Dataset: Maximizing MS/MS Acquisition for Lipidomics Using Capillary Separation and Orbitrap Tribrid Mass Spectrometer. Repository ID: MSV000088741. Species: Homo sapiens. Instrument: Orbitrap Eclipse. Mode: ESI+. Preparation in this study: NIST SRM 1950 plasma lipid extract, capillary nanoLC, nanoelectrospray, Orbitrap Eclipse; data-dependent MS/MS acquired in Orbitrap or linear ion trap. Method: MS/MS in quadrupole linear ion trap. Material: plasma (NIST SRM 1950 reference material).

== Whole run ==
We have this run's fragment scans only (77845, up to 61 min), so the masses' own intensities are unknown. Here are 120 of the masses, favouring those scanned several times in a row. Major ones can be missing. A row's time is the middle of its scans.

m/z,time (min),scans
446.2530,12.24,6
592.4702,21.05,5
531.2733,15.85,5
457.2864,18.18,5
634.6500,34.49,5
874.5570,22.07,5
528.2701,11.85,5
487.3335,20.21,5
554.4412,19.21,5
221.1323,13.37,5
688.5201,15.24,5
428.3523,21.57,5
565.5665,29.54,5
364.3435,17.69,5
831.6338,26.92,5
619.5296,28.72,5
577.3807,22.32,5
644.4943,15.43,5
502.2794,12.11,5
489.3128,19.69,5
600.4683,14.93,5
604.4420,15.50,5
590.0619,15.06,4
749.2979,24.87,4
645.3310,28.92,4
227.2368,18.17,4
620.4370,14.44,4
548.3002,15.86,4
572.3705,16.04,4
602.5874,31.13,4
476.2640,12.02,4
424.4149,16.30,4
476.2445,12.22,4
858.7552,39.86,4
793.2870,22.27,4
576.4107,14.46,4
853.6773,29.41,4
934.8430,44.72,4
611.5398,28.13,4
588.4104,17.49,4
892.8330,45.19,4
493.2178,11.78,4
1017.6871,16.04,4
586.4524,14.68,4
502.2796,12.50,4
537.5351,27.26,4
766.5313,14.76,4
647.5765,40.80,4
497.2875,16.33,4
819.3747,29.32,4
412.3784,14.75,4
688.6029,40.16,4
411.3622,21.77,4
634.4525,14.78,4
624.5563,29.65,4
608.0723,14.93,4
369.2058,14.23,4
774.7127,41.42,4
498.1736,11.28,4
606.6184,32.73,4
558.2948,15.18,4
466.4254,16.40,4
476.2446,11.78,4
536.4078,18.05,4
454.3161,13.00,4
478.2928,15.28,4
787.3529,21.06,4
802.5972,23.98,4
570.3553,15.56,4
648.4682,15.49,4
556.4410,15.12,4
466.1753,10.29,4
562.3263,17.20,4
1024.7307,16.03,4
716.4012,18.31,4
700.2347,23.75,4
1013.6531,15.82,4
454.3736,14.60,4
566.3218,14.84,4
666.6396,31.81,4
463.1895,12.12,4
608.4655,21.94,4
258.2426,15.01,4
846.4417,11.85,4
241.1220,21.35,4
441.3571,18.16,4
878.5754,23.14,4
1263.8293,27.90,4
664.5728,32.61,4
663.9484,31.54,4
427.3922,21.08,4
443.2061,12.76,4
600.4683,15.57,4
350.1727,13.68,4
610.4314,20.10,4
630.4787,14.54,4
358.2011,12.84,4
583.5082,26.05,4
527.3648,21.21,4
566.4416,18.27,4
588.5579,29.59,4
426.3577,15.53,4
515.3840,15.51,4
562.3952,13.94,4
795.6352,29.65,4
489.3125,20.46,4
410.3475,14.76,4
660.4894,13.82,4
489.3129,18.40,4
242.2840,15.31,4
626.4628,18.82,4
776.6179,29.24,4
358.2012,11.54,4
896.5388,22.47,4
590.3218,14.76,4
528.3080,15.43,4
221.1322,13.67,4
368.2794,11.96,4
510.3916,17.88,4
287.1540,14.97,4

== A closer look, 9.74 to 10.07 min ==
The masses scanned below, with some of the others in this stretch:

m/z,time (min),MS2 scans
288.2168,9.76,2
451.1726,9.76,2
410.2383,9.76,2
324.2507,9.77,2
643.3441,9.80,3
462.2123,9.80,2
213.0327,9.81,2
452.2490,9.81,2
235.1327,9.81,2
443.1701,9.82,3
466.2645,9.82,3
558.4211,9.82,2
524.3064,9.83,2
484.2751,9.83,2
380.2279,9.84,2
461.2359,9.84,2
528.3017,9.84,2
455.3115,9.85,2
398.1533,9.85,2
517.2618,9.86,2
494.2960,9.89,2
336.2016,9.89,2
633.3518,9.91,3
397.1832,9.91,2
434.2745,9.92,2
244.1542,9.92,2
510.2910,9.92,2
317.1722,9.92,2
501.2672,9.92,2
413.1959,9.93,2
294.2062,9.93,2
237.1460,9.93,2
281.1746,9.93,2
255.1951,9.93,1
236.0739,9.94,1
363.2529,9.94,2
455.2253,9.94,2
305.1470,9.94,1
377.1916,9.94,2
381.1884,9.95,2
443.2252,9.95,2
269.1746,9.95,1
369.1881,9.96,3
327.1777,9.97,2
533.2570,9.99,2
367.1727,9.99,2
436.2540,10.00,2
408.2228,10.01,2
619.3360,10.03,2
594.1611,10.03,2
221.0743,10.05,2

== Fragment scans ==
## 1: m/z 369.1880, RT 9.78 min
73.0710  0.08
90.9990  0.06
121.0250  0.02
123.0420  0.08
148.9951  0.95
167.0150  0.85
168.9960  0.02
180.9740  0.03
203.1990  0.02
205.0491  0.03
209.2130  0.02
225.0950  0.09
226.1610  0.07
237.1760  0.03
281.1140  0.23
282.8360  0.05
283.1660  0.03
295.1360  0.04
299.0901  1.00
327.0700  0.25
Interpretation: Likely siloxane background ion. This scan alone may not settle the call. (p = 0.93)

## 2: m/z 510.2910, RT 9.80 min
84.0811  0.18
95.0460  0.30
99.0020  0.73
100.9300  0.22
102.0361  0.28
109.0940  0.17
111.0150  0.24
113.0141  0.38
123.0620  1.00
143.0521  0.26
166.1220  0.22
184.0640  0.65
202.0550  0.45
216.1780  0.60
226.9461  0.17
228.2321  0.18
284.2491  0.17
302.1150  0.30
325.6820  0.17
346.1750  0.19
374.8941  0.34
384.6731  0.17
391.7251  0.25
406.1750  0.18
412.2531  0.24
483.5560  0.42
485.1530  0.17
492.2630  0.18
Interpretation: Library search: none. No formula scored well.

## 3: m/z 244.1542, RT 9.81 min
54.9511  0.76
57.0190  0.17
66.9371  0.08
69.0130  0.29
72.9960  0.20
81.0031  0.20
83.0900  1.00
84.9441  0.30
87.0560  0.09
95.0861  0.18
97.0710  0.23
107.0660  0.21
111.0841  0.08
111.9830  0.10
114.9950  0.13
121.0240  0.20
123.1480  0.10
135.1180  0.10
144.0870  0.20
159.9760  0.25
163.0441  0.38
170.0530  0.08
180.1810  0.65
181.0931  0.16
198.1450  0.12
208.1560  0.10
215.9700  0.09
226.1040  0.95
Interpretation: Ion formula probably C12H22NO4+. Much of the strong signal is not assigned to this ion.

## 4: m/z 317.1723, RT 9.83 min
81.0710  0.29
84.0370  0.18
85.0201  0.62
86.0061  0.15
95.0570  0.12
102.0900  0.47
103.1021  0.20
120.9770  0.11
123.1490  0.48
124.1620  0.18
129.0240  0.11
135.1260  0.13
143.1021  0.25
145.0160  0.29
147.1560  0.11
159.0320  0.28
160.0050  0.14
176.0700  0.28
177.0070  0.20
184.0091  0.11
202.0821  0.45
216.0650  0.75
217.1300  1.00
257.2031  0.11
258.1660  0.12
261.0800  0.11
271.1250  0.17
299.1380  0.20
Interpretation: Ion formula probably C17H26NaO4+. Another ion of the same compound would help confirm this. Much of the strong signal is not assigned to this ion.

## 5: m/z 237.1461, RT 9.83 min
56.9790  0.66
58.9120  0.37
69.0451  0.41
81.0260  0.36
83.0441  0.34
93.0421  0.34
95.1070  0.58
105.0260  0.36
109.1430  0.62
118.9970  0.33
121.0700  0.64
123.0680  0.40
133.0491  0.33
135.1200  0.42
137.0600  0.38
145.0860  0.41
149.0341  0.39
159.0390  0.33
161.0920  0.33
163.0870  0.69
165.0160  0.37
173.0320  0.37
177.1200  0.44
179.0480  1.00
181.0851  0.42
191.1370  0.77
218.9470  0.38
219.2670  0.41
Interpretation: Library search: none. No formula scored well.

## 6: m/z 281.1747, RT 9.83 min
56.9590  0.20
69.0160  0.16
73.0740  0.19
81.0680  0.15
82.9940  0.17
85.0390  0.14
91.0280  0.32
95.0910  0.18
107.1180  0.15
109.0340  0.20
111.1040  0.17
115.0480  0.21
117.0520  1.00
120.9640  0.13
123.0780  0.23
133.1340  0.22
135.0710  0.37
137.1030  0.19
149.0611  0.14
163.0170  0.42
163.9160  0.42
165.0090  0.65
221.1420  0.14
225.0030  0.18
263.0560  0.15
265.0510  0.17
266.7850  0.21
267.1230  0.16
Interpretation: Ion formula probably C16H25O4+. This spectrum alone may not be enough to confirm it.

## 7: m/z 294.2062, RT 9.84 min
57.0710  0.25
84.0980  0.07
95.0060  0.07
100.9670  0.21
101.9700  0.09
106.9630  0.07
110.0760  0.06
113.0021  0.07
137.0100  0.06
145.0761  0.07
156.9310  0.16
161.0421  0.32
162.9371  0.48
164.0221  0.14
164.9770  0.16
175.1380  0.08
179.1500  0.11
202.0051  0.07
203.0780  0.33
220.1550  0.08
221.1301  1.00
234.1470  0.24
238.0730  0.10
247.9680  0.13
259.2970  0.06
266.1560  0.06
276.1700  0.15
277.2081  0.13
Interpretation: Ion formula probably C17H28NO3+. Much of the strong signal is not assigned to this ion.

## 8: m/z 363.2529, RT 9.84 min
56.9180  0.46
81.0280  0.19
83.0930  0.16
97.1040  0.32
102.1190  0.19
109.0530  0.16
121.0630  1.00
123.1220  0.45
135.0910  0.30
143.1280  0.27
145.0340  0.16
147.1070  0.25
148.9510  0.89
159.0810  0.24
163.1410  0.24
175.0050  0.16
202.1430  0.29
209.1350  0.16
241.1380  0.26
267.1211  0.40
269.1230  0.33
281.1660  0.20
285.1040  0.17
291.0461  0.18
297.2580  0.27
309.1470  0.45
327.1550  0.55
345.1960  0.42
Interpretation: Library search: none. No formula scored well.

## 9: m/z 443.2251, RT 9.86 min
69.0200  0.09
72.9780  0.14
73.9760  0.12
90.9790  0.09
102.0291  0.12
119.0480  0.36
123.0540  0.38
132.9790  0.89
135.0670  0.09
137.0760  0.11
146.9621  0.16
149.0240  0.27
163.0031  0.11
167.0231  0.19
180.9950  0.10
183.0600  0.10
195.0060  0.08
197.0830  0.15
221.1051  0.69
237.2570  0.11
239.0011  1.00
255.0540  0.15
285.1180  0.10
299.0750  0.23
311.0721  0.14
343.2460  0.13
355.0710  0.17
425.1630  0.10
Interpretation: Likely siloxane background ion. This scan alone may not settle the call. (p = 0.93)

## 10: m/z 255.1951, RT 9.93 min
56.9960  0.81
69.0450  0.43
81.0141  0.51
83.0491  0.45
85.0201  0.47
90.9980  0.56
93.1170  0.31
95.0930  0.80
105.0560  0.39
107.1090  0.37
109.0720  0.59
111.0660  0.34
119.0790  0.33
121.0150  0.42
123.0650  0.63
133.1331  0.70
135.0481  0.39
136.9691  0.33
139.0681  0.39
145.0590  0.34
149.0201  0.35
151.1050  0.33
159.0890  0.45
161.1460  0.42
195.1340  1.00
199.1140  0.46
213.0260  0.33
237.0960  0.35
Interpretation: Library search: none. No formula scored well.

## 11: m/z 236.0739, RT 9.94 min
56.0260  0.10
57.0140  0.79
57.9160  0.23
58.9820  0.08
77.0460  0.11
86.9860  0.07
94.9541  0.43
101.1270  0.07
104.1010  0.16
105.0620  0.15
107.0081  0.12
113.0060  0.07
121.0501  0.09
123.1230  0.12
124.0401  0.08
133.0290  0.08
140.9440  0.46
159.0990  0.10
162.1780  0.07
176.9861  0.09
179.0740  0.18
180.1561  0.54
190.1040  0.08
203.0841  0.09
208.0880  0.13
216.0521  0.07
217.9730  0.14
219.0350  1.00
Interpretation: Ion formula probably C12H14NO2S+.

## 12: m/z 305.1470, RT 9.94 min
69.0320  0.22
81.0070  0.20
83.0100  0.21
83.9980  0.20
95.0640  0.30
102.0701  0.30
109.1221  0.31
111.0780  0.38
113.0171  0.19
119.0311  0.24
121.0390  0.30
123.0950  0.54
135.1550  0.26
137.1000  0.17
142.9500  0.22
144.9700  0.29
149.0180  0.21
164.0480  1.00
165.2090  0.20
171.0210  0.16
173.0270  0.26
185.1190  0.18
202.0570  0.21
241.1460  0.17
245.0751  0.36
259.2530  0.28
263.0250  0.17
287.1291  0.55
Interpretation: Ion formula C14H22N2NaO4+; adduct and structure open. This scan alone may not settle the call.

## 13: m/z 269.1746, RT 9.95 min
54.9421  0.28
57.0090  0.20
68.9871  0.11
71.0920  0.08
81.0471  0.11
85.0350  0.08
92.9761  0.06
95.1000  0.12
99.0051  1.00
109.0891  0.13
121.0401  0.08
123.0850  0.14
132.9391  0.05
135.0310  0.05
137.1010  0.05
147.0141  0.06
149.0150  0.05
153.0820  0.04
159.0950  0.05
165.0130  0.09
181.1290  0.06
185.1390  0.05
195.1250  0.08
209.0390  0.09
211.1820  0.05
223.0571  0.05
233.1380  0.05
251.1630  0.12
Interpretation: Ion formula probably C15H25O4+. Much of the strong signal is not assigned to this ion.

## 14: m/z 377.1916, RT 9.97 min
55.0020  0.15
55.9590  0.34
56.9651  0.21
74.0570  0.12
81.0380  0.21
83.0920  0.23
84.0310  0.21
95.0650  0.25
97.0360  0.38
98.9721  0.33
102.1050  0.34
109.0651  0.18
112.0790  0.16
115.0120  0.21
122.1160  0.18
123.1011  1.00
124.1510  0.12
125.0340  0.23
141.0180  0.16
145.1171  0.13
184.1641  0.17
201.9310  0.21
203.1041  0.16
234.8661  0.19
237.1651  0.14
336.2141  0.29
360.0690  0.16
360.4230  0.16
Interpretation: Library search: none. No formula scored well.

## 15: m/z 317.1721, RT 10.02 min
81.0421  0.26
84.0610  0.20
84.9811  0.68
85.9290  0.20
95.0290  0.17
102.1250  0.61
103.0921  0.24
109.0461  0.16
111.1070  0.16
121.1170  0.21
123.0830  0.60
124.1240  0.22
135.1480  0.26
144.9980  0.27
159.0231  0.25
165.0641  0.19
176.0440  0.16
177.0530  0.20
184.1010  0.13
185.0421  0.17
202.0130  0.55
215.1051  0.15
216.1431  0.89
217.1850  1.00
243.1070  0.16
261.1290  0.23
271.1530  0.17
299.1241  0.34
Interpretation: Ion formula probably C17H26NaO4+. Much of the strong signal is not assigned to this ion.

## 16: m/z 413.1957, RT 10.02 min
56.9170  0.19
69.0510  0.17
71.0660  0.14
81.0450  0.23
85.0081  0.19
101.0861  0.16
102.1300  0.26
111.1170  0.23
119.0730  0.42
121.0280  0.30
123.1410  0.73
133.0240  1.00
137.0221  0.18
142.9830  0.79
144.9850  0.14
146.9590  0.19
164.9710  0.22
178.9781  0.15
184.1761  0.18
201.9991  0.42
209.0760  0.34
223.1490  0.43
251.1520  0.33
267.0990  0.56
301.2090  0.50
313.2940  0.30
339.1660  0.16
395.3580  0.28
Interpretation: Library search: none. No formula scored well.

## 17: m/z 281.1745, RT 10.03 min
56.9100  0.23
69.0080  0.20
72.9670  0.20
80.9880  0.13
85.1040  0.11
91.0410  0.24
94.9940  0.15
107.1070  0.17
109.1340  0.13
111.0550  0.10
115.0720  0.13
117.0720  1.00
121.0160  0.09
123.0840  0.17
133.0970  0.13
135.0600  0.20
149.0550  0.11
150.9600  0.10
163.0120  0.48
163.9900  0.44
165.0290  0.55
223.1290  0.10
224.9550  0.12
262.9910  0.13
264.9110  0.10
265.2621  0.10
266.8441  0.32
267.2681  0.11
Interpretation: Ion formula probably C16H25O4+. This spectrum alone may not be enough to confirm it.

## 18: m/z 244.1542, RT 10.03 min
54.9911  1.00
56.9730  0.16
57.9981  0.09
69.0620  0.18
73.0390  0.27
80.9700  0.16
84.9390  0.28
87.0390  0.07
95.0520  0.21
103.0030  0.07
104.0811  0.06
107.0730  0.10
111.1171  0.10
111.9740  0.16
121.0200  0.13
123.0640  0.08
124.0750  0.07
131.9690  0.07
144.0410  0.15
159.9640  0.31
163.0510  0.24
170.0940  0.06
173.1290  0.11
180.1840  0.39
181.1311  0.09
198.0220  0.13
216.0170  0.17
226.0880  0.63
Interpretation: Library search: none. No formula scored well.

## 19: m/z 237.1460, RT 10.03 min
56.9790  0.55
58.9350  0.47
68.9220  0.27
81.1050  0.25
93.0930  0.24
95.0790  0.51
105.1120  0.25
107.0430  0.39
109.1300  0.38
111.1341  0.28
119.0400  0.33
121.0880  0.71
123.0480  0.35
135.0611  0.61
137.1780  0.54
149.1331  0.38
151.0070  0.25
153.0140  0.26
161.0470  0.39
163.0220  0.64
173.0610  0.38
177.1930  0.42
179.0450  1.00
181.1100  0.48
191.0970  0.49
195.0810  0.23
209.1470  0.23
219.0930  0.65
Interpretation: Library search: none. No formula scored well.

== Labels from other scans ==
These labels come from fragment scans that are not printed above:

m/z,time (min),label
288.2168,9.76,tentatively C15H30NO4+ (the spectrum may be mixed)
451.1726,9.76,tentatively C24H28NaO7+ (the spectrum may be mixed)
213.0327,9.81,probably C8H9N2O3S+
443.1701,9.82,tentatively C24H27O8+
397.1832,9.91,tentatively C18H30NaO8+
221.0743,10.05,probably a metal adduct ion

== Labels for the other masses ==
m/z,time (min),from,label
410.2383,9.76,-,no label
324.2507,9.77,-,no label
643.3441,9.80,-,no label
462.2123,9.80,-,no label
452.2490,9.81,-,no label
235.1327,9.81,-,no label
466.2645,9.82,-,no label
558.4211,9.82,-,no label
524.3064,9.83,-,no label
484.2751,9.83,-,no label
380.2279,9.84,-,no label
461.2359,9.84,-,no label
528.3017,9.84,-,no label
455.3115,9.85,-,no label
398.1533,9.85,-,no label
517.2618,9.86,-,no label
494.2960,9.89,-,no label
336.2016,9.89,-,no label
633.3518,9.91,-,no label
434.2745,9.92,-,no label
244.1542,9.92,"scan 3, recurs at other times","tentatively C12H22NO4+ (the spectrum may be mixed) (perhaps background, or a peak's tail)"
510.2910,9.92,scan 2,no label
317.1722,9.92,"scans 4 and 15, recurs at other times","tentatively C17H26NaO4+ (the spectrum may be mixed) (perhaps background, or a peak's tail)"
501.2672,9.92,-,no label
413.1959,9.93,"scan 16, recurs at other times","no label (perhaps background, or a peak's tail)"
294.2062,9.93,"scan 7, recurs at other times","tentatively C17H28NO3+ (the spectrum may be mixed) (perhaps background, or a peak's tail)"
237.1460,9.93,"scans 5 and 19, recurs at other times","no label (perhaps background, or a peak's tail)"
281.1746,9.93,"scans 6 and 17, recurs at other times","tentatively C16H25O4+ (perhaps background, or a peak's tail)"
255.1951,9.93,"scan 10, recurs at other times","no label (perhaps background, or a peak's tail)"
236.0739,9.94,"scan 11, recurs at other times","tentatively C12H14NO2S+ (perhaps background, or a peak's tail)"
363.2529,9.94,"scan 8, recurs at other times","no label (perhaps background, or a peak's tail)"
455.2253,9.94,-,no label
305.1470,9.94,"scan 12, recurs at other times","probably C14H22N2NaO4+ (perhaps background, or a peak's tail)"
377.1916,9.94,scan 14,no label
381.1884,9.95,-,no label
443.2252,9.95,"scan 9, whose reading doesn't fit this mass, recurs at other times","no label (perhaps background, or a peak's tail)"
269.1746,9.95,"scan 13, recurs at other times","tentatively C15H25O4+ (the spectrum may be mixed) (perhaps background, or a peak's tail)"
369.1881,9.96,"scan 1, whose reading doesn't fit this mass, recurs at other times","no label (perhaps background, or a peak's tail)"
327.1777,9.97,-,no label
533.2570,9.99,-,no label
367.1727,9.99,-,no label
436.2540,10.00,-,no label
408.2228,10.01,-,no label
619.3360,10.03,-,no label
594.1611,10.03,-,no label